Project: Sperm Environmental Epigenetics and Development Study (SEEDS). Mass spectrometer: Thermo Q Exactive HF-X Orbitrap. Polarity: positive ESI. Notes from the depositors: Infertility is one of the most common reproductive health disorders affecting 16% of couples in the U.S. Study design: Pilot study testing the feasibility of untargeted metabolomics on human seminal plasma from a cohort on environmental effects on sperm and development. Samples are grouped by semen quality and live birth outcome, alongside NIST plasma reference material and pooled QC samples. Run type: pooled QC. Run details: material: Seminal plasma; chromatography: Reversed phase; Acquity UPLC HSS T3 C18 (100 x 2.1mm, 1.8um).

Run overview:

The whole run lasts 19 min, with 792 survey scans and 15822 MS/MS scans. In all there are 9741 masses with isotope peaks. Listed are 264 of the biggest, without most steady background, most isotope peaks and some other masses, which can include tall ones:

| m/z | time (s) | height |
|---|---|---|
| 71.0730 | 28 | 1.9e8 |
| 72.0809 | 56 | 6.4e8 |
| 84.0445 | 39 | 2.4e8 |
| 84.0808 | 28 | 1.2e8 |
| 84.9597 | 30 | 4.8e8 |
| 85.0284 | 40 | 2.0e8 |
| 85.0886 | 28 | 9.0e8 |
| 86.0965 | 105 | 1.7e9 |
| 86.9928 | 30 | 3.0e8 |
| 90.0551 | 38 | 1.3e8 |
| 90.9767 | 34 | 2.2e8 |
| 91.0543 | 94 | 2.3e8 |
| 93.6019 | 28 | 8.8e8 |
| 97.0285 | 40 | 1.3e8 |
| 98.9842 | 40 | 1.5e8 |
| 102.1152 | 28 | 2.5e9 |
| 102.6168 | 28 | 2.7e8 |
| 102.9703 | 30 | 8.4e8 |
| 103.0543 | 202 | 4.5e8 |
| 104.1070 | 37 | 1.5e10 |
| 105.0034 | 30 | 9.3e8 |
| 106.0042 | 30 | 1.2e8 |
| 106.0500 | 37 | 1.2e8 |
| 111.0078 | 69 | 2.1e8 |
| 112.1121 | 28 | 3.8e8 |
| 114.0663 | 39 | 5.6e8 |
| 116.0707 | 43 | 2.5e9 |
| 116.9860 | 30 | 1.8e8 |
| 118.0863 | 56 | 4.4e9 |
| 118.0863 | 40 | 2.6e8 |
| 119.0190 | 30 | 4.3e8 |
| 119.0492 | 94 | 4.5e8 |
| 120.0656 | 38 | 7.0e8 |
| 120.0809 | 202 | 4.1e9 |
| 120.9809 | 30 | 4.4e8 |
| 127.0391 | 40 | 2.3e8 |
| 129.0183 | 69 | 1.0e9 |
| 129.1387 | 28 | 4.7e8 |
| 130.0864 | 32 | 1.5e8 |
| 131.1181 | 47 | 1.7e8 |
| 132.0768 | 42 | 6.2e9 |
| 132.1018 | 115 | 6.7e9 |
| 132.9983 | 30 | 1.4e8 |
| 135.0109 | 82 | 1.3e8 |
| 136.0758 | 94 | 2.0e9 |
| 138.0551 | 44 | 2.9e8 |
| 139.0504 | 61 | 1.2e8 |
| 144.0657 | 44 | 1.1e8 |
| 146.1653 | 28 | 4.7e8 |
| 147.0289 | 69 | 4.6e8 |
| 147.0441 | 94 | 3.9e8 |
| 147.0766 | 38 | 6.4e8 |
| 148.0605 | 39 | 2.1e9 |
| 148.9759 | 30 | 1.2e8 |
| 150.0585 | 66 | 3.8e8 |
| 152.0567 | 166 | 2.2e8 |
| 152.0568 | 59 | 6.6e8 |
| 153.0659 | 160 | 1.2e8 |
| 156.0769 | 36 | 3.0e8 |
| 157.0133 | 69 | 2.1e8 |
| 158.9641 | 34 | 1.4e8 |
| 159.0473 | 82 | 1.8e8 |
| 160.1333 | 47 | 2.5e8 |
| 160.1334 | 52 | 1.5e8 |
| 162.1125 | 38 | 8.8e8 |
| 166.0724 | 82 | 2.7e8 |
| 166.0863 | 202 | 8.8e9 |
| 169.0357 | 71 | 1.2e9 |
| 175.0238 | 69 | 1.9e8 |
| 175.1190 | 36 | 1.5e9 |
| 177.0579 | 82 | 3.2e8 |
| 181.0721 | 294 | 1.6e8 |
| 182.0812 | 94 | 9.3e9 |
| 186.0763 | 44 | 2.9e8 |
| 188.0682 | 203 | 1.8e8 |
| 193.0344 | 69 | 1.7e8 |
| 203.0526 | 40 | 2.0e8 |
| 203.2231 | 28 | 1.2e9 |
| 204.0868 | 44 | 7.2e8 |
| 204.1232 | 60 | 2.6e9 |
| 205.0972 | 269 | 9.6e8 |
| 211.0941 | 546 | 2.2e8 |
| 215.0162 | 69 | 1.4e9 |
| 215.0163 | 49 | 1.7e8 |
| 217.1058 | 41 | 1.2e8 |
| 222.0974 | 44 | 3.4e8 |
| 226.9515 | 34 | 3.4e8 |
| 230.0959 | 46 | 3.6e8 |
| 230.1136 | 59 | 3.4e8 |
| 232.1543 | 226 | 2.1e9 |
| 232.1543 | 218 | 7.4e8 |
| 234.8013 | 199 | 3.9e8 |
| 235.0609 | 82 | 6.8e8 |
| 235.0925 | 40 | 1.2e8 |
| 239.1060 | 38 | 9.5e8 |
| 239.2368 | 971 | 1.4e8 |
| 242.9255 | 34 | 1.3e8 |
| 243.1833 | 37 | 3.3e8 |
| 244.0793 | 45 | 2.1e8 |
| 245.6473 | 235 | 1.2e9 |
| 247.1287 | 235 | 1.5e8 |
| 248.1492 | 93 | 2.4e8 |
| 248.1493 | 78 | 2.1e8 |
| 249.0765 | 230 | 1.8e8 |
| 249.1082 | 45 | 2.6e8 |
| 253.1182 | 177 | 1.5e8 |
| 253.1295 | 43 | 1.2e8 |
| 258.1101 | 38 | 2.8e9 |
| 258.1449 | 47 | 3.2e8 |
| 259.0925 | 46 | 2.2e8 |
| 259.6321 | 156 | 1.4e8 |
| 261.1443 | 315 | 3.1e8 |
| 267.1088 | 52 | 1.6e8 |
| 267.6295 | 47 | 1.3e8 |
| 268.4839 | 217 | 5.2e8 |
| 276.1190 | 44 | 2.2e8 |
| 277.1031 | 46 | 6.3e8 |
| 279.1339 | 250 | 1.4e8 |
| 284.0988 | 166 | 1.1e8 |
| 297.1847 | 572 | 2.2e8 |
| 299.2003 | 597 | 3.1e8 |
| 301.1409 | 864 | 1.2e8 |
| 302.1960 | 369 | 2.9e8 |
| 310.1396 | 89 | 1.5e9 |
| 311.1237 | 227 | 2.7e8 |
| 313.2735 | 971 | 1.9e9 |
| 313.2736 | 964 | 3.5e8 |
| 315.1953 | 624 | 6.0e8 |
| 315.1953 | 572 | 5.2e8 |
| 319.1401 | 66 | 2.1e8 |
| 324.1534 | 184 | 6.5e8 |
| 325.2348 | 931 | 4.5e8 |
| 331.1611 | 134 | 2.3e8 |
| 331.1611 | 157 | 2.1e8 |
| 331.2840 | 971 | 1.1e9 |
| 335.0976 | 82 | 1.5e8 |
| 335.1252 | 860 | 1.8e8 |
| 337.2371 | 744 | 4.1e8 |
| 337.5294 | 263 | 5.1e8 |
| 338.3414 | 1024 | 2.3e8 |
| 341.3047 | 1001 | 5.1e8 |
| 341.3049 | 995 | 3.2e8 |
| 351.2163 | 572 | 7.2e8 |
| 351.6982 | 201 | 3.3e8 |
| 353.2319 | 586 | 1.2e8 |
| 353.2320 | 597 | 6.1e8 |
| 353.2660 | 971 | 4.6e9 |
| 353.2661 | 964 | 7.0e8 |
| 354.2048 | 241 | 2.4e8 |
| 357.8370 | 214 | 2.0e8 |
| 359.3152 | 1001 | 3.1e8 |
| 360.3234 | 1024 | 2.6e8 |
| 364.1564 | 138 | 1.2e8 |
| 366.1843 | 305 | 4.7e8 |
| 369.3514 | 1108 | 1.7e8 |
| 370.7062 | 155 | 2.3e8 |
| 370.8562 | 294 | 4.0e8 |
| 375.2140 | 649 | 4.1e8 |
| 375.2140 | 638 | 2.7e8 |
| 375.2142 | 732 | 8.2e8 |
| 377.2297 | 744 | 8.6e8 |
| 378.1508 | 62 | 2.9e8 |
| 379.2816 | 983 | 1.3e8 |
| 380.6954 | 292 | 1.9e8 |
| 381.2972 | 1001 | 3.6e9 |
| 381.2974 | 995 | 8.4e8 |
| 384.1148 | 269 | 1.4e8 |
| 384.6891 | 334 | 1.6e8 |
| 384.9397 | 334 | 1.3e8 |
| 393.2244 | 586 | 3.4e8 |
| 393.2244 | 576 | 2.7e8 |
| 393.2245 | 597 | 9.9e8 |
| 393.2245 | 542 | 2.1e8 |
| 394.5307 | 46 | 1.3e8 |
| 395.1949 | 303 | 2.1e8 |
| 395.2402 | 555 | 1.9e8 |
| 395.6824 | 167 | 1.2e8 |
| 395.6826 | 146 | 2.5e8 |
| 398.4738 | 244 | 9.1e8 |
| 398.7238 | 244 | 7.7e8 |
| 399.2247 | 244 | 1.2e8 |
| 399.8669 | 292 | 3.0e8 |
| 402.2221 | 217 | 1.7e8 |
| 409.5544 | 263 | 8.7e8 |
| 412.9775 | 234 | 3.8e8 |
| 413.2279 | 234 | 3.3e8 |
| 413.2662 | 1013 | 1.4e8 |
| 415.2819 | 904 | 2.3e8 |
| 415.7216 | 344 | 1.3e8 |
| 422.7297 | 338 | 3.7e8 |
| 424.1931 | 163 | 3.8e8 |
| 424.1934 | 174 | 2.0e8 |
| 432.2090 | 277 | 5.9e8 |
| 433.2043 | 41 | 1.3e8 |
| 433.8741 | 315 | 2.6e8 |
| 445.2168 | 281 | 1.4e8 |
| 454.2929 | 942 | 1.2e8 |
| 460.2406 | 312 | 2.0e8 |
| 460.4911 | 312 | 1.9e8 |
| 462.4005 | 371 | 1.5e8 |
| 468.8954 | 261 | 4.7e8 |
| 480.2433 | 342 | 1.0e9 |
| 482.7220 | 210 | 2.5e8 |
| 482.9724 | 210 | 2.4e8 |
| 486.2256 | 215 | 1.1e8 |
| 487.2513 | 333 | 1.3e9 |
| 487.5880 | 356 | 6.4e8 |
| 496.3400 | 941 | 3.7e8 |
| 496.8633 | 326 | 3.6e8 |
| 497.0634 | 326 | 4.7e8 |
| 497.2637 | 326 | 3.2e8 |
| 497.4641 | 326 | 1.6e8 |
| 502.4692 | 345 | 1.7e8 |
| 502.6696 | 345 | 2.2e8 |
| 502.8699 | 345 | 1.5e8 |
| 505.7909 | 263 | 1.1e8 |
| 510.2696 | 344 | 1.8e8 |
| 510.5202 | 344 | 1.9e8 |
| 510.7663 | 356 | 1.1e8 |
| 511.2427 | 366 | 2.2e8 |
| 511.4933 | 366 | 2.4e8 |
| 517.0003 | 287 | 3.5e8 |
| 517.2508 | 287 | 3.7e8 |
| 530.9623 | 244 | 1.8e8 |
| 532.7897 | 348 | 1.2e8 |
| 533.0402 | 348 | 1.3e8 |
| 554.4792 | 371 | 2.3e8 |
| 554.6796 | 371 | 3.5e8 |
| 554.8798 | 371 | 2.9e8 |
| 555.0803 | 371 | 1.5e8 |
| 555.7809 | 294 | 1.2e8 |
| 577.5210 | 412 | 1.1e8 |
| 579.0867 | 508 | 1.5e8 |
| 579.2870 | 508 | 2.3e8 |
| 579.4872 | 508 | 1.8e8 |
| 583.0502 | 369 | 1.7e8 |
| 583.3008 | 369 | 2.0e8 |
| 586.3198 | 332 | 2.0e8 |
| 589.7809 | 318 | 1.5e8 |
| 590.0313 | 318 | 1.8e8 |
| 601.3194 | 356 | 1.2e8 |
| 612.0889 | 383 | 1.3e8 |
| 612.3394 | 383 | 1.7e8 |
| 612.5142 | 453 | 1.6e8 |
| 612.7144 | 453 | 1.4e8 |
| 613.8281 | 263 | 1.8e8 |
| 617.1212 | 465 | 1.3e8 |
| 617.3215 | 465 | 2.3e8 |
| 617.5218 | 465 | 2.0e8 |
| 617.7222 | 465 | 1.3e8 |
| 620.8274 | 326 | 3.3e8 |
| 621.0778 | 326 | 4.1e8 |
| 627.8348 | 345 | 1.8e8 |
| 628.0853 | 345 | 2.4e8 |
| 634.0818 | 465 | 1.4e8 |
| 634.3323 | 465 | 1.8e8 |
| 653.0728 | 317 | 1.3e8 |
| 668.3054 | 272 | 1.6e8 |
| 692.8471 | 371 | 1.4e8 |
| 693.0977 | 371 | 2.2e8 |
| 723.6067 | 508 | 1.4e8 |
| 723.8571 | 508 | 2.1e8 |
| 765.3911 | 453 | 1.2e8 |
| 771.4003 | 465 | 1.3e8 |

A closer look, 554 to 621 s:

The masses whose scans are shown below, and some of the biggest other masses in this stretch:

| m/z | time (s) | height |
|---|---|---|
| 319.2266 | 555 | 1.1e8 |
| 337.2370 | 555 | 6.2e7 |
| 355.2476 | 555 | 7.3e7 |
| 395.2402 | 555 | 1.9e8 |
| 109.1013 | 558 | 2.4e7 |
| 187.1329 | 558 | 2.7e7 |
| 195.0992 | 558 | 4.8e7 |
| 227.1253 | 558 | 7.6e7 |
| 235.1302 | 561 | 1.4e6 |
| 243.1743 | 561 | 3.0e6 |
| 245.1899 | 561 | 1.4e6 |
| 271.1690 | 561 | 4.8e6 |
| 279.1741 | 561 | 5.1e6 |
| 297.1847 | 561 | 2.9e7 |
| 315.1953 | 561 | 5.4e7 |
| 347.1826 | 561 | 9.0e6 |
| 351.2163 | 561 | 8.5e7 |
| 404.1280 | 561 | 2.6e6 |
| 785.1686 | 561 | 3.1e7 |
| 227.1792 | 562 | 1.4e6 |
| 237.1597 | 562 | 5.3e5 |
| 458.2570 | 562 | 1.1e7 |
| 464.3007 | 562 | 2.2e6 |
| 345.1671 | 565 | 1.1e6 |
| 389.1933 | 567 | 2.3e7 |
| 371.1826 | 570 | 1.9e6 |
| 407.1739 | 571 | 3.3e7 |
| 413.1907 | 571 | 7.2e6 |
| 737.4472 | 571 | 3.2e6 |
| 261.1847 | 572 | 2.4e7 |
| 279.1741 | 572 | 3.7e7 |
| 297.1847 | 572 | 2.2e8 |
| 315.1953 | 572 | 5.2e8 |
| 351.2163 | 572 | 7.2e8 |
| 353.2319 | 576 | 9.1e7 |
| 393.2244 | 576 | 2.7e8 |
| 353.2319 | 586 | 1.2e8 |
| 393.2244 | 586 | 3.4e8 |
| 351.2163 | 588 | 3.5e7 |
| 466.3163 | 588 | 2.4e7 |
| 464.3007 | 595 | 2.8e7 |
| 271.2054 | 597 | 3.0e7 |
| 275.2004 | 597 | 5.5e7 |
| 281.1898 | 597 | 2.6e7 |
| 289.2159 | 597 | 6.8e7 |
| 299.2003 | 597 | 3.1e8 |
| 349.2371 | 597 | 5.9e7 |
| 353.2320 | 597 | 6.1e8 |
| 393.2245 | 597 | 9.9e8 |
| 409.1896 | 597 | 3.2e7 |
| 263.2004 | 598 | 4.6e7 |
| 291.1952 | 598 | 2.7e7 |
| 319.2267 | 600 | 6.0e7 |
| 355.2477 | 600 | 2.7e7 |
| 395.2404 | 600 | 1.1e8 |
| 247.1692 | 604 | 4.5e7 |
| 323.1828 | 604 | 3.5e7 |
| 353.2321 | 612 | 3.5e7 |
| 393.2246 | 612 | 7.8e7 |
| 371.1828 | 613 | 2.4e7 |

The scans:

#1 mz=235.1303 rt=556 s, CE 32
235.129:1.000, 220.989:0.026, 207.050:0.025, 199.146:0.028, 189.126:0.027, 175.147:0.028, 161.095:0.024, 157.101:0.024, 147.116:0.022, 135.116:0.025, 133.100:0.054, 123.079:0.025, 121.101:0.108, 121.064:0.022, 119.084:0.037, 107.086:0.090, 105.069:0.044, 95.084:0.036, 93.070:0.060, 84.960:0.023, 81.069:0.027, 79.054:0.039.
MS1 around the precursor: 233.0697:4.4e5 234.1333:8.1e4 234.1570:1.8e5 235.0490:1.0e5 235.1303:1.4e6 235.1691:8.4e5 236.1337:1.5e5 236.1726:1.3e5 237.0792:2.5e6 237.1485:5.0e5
Losses from the precursor: CH2O2 to 189.126. Low-mass fragments fit 121.101 C9H13+, 107.086 C8H11+, 93.070 C7H9+, 81.069 C6H9+. Formula: undetermined. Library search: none.

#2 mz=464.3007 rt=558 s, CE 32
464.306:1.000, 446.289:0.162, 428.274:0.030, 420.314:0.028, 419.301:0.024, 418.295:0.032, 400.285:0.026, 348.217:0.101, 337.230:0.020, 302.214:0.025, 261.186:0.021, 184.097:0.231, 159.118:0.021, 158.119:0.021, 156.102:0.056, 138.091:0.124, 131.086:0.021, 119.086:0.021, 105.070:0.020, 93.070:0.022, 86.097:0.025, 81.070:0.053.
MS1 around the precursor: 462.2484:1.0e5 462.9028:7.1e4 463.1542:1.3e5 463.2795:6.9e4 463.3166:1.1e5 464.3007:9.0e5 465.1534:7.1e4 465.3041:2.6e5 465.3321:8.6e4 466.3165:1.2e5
Losses from the precursor: H2O to 446.289, CH2O2 to 418.295, CH2O2 + H2O to 400.285. Low-mass fragments fit 156.102 C8H14NO2+, 138.091 C8H12NO+, 105.070 C8H9+, 93.070 C7H9+, 86.097 C5H12N+, 81.070 C6H9+. Formula: undetermined. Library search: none.

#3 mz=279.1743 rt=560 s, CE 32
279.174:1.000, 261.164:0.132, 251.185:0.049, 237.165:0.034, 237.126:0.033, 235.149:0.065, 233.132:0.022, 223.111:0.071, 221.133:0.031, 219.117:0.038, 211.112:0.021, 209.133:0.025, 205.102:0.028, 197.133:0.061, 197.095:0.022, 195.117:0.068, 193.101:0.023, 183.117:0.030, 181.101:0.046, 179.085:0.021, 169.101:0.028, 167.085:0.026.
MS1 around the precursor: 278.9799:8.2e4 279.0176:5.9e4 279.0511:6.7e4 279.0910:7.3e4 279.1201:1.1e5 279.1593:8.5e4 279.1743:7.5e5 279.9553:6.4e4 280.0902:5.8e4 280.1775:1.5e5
A weak lead: FA 20:8, C20H24O2, [M+H-H2O]+. (p = 0.54).
Peaks: 167.085 C13H11+ | 169.101 C13H13+ | 179.085 C14H11+ | 181.101 C14H13+ loss of C6H10O | 183.117 C14H15+ loss of C6H8O | 193.101 C15H13+ loss of C5H10O | 195.117 C15H15+ loss of C5H8O | 197.095 C14H13O+ loss of C6H10 | 197.133 C15H17+ loss of C5H6O | 205.102 C16H13+ loss of C4H10O | 209.133 C16H17+ loss of C4H6O | 211.112 C15H15O+ loss of C5H8 | 219.117 C17H15+ loss of C3H8O | 221.133 C17H17+ loss of C3H6O | 223.111 C16H15O+ loss of C4H8 | 235.149 C18H19+ loss of C2H4O | 261.164 C20H21+ loss of H2O | 279.174 C20H23O+ (precursor)

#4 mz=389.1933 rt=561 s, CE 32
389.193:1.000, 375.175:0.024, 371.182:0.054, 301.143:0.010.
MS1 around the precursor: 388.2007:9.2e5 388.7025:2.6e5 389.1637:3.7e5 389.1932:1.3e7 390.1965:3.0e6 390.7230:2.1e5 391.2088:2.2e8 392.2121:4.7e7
Ion C20H30NaO6+, likely [M+Na]+ of C20H30O6; structure open. (p = 0.74).
Chance of each structure for C20H30O6 [M+Na]+: CC(C)C(=O)C1=C(O)C2(O)C(CC3C(C)(C)C(C(C)(C)O)CC32O)C1=O: 0.08 | none of these: 0.92
Peaks: 301.143 C18H21O4+ | 371.182 C20H28NaO5+ loss of H2O | 389.193 C20H30NaO6+ (precursor)

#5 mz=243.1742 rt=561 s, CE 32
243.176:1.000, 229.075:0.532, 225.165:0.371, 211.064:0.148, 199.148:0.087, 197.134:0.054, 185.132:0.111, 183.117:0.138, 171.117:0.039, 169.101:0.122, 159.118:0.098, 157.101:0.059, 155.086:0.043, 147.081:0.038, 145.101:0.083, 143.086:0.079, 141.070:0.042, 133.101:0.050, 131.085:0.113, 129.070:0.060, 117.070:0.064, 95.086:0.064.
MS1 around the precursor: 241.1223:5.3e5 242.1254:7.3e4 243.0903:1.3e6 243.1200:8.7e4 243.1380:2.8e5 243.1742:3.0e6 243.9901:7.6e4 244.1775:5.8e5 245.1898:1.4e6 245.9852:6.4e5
Losses from the precursor: H2O to 225.165, C2H6O to 197.134. Low-mass fragments fit 171.117 C13H15+, 169.101 C13H13+, 157.101 C12H13+, 155.086 C12H11+, 145.101 C11H13+, 143.086 C11H11+, 141.070 C11H9+, 133.101 C10H13+, 131.085 C10H11+, 129.070 C10H9+, 117.070 C9H9+, 95.086 C7H11+. Formula: undetermined. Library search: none.

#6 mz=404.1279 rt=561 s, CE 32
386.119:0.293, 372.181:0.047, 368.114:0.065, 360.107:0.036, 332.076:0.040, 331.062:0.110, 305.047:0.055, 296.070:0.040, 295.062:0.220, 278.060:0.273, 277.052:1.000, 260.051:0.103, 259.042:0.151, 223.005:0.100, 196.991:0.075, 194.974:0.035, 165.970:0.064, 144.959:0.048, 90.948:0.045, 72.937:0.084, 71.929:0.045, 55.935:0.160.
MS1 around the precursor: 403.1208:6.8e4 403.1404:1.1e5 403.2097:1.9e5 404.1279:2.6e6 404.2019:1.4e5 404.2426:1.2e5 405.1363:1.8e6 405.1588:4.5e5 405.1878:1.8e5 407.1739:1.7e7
Probably not a sample metabolite as such: iron adduct ion, FeC17H31NO4Cl+. (p = 0.86)

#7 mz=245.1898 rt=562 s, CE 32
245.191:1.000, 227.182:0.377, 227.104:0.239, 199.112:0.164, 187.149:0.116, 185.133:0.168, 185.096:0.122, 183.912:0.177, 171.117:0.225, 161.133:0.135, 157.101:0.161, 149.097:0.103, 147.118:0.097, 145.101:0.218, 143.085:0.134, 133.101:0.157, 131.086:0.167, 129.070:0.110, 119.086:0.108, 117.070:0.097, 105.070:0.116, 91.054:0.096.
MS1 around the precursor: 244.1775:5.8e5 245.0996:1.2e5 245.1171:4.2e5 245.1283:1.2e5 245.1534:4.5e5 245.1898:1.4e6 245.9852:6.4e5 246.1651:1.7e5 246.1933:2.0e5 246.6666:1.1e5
Low-mass fragments fit 171.117 C13H15+, 161.133 C12H17+, 157.101 C12H13+, 145.101 C11H13+, 143.085 C11H11+, 133.101 C10H13+, 131.086 C10H11+, 129.070 C10H9+, 119.086 C9H11+, 117.070 C9H9+, 105.070 C8H9+, 91.054 C7H7+. Commonly read as 91.054 (benzyl or tropylium), though other structures fit. Formula: undetermined. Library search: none.

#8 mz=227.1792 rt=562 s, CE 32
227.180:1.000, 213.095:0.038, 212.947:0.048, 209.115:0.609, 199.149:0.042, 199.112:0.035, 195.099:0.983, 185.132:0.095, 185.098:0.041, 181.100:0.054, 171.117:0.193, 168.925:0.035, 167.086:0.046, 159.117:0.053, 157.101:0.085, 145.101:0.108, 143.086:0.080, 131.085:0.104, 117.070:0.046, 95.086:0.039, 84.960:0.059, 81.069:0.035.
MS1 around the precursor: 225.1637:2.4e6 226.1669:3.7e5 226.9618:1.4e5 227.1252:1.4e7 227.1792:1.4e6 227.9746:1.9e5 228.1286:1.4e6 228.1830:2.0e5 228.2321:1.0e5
The ion is C17H23+. A better scan would help confirm this. The spectrum may be mixed.

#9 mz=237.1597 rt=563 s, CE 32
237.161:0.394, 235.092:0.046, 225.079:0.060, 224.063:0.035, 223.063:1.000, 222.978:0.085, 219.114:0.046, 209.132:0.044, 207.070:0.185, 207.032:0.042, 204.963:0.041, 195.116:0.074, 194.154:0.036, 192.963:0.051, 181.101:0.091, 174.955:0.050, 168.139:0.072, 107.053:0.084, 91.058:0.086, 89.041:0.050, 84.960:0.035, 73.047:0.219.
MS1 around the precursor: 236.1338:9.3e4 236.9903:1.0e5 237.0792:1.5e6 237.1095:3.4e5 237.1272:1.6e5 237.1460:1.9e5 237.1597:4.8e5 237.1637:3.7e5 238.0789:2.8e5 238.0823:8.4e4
Reads as siloxane background ion. (p = 0.95) The spectrum may be mixed.

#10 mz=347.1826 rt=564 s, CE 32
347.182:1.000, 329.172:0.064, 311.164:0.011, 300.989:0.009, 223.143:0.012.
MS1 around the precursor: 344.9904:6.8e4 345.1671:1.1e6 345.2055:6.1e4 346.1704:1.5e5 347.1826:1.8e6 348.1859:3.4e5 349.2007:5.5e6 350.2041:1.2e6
Best ion formula, uncertain: C18H28NaO5+. A better scan would help confirm this. (p = 0.82).
Chance of each structure for C18H28O5 [M+Na]+: CCC1C(=O)CC(O)C1C=CC(O)CC=CCCCCC(=O)O: 0.12 | CCC1C(O)CC(=O)C1C=CC(O)CC=CCCCCC(=O)O: 0.04 | CCC=CCC1C(O)CC(=O)C1C=CC(O)CCCCC(=O)O: 0.03 | none of these: 0.81
Peaks: 329.172 C18H26NaO4+ loss of H2O | 347.182 C18H28NaO5+ (precursor)

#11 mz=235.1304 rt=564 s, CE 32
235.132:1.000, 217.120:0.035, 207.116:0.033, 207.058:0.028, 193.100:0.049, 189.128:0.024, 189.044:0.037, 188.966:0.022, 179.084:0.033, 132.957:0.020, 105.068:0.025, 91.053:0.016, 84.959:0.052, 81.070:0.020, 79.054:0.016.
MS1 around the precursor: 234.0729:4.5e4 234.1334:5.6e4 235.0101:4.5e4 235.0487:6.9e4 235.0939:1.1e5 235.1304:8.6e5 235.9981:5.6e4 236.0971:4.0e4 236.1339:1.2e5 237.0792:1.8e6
Best ion formula, uncertain: C12H20NaO3+. A better scan would help confirm this.

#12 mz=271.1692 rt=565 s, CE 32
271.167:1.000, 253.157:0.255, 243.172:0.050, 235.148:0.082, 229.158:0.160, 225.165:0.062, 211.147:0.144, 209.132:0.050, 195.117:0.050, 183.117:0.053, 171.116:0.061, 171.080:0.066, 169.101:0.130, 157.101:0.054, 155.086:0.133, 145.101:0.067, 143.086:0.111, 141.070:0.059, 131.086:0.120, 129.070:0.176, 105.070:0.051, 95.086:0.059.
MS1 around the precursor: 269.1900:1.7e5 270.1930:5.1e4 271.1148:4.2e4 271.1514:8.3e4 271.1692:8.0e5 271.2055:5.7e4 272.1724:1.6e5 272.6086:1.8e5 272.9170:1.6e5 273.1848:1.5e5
Losses from the precursor: 2 H2O to 235.148, C2H2O to 229.158, CH2O2 to 225.165, C2H4O2 to 211.147. Low-mass fragments fit 171.116 C13H15+, 169.101 C13H13+, 155.086 C12H11+, 145.101 C11H13+, 141.070 C11H9+, 131.086 C10H11+, 129.070 C10H9+, 105.070 C8H9+, 95.086 C7H11+. Formula: undetermined. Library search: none.

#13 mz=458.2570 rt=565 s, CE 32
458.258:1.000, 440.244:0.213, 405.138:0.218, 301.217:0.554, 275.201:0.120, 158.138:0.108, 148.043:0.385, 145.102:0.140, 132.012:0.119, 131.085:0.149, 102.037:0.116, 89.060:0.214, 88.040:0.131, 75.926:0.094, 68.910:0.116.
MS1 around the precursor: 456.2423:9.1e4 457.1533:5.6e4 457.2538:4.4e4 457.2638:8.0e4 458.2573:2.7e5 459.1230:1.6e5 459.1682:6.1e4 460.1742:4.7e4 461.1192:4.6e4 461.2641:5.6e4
The ion is C23H40NO6S+. A better scan would help confirm this. (p = 0.96).
Peaks: 88.040 C3H6NO2+ | 102.037 C4H8NS+ | 131.085 C10H11+ | 132.012 C4H6NO2S+ | 145.102 C11H13+ | 148.043 C5H10NO2S+ | 275.201 C18H27O2+ | 301.217 C20H29O2+ | 458.258 C23H40NO6S+ (precursor)

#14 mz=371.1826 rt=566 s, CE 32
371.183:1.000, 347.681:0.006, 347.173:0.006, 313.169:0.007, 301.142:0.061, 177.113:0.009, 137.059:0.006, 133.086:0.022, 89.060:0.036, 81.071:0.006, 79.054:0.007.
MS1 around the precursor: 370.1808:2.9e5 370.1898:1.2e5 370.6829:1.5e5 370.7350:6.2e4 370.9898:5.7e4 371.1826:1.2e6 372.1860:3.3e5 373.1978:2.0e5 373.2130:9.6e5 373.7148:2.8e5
Elutes with scan 4, which has this ion among its fragments, so it may be a piece broken off in the ion source. From this scan alone: Best ion formula, uncertain: C20H28NaO5+. (p = 0.68).
Peaks: 79.054 C6H7+ | 81.071 C6H9+ | 301.142 C16H22NaO4+ loss of C4H6O | 371.183 C20H28NaO5+ (precursor)

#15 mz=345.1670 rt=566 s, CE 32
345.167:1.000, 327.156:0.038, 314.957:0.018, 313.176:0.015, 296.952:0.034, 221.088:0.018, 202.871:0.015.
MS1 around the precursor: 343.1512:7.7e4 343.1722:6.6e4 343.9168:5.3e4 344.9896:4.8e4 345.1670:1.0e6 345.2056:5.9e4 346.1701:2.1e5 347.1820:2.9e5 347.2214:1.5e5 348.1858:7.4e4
Tentatively Zeranol, CC1CCCC(O)CCCCCc2cc(O)cc(O)c2C(=O)O1 (C18H26O5, [M+Na]+).

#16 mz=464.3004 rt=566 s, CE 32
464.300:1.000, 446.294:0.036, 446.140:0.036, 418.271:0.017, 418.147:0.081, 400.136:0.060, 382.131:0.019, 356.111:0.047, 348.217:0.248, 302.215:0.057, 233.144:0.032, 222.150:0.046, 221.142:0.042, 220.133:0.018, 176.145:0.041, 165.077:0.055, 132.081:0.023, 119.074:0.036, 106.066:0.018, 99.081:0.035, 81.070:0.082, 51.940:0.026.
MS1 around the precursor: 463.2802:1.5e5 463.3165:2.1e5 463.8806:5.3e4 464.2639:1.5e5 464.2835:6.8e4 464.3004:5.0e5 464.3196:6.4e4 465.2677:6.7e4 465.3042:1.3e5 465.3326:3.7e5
The ion is C26H42NO6+. A better scan would help confirm this. (p = 0.95).
Peaks: 81.070 C6H9+ | 99.081 C6H11O+ | 106.066 C7H8N+ | 119.074 C8H9N+• | 132.081 C9H10N+ | 165.077 C6H13O5+ | 220.133 C13H18NO2+ | 221.142 C13H19NO2+• | 348.217 C20H30NO4+ | 464.300 C26H42NO6+ (precursor)

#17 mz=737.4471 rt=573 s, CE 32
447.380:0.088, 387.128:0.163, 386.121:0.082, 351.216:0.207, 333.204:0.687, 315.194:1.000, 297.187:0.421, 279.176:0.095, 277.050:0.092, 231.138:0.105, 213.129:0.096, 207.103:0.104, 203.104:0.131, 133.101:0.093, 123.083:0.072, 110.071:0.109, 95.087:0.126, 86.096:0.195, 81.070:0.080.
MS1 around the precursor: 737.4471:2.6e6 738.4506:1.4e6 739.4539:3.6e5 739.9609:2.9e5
Low-mass fragments fit 133.101 C10H13+, 110.071 C5H8N3+, 86.096 C5H12N+, 81.070 C6H9+. Commonly read as 86.096 (leucine or isoleucine immonium), though other structures fit. Formula: undetermined. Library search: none.

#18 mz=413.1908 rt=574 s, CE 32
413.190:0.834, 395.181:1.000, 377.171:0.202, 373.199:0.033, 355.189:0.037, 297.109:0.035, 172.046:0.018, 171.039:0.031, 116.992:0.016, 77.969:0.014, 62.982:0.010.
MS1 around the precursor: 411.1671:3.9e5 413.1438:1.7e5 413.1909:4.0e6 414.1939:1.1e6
Losses from the precursor: H2O to 395.181, 2 H2O to 377.171. Formula: undetermined. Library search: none.

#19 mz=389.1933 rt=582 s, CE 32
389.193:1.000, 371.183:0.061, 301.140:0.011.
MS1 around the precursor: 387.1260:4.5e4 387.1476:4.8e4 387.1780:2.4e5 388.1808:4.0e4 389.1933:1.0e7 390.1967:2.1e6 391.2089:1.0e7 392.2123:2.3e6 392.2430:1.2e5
Ion C20H30NaO6+, likely [M+Na]+ of C20H30O6; structure open. (p = 0.85).
Peaks: 301.140 C16H22NaO4+ loss of C4H8O2 | 371.183 C20H28NaO5+ loss of H2O | 389.193 C20H30NaO6+ (precursor)

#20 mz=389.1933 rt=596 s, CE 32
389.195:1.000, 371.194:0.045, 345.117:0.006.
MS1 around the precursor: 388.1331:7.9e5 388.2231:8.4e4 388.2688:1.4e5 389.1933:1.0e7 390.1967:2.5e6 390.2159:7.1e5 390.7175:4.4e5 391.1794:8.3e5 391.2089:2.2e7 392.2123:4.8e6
The ion is C20H30NaO6+. A better scan would help confirm this.

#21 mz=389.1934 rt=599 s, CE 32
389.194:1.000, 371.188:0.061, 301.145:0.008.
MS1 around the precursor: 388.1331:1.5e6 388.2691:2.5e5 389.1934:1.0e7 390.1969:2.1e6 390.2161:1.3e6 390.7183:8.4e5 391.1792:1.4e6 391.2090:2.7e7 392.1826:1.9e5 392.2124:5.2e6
The ion is C20H30NaO6+. A better scan would help confirm this.

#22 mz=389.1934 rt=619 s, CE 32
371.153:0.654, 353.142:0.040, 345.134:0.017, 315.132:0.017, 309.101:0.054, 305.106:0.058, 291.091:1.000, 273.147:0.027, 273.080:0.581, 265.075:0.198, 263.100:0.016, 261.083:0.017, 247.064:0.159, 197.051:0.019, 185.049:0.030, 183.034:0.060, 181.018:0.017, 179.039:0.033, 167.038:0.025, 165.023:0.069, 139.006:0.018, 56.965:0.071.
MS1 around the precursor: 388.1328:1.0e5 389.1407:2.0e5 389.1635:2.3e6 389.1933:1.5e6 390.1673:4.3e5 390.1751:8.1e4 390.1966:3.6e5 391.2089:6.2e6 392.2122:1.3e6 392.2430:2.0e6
Best ion formula, uncertain: C20H30NaO6+. A better scan would help confirm this. The spectrum may be mixed.

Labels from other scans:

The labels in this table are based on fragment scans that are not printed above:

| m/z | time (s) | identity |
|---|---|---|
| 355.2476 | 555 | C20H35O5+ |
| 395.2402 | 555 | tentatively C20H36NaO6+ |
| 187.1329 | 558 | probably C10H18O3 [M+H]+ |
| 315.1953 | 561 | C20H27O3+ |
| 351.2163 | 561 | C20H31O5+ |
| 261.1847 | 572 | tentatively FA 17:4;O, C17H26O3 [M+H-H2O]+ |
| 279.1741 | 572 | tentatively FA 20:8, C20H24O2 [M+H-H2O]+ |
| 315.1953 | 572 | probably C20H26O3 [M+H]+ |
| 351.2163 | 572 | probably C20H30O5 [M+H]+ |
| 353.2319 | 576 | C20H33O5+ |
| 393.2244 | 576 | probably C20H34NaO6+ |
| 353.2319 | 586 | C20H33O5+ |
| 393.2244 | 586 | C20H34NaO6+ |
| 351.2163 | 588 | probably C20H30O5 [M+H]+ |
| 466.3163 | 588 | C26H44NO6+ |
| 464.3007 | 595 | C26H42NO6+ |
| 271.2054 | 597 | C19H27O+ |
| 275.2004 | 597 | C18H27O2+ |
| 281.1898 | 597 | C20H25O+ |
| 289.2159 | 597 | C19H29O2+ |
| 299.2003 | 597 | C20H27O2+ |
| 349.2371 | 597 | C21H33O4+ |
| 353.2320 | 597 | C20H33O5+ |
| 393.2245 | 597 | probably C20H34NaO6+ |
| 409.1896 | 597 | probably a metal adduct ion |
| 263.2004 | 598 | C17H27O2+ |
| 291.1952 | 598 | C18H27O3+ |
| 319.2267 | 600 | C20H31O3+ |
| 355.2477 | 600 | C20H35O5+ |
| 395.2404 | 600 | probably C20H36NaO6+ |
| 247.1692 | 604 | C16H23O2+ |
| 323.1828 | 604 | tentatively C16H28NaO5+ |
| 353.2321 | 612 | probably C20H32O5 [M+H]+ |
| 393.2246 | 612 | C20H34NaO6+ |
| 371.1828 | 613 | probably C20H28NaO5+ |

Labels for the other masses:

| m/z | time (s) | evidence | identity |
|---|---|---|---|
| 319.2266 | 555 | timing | probably [M+H-2H2O]+ of the molecule that gives 355.2476 (C20H34O5) |
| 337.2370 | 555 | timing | probably [M+H-H2O]+ of the molecule that gives 355.2476 (C20H34O5) |
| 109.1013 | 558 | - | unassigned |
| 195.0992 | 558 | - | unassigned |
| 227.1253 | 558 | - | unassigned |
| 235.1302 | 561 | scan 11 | tentatively C12H20NaO3+ |
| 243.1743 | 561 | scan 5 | unassigned |
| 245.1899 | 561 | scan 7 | unassigned |
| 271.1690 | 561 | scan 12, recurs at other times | unassigned (perhaps background, or a peak's tail) |
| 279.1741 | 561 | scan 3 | tentatively FA 20:8, C20H24O2 [M+H-H2O]+ |
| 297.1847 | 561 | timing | probably [M+H]+ of the molecule that gives 279.1741 (tentatively FA 20:8) |
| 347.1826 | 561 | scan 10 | tentatively C18H28NaO5+ |
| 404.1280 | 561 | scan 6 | probably an iron adduct ion |
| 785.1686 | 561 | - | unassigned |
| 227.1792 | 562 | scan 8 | probably C17H23+ (the spectrum may be mixed) |
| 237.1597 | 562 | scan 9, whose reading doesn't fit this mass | unassigned |
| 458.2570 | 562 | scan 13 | probably C23H40NO6S+ |
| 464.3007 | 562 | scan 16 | probably C26H42NO6+ |
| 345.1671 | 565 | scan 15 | tentatively Zeranol, C18H26O5 [M+Na]+ |
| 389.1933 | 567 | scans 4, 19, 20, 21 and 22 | probably C20H30O6 [M+Na]+ |
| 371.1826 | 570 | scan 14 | tentatively C20H28NaO5+ |
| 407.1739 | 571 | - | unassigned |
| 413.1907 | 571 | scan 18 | unassigned |
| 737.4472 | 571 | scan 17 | unassigned |
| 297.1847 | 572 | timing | probably [M+H]+ of the molecule that gives 279.1741 (tentatively FA 20:8) |

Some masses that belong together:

- At 555 s, 3 masses probably come from one molecule, C20H34O5: 355.2476 [M+H]+, 337.2370 [M+H-H2O]+ and 319.2266 [M+H-2H2O]+.
- At 561 s, 2 masses probably come from one molecule, tentatively FA 20:8 (C20H24O2): 279.1741 [M+H-H2O]+ and 297.1847 [M+H]+.
- At 572 s, 2 masses probably come from one molecule, tentatively FA 20:8 (C20H24O2): 279.1741 [M+H-H2O]+ and 297.1847 [M+H]+.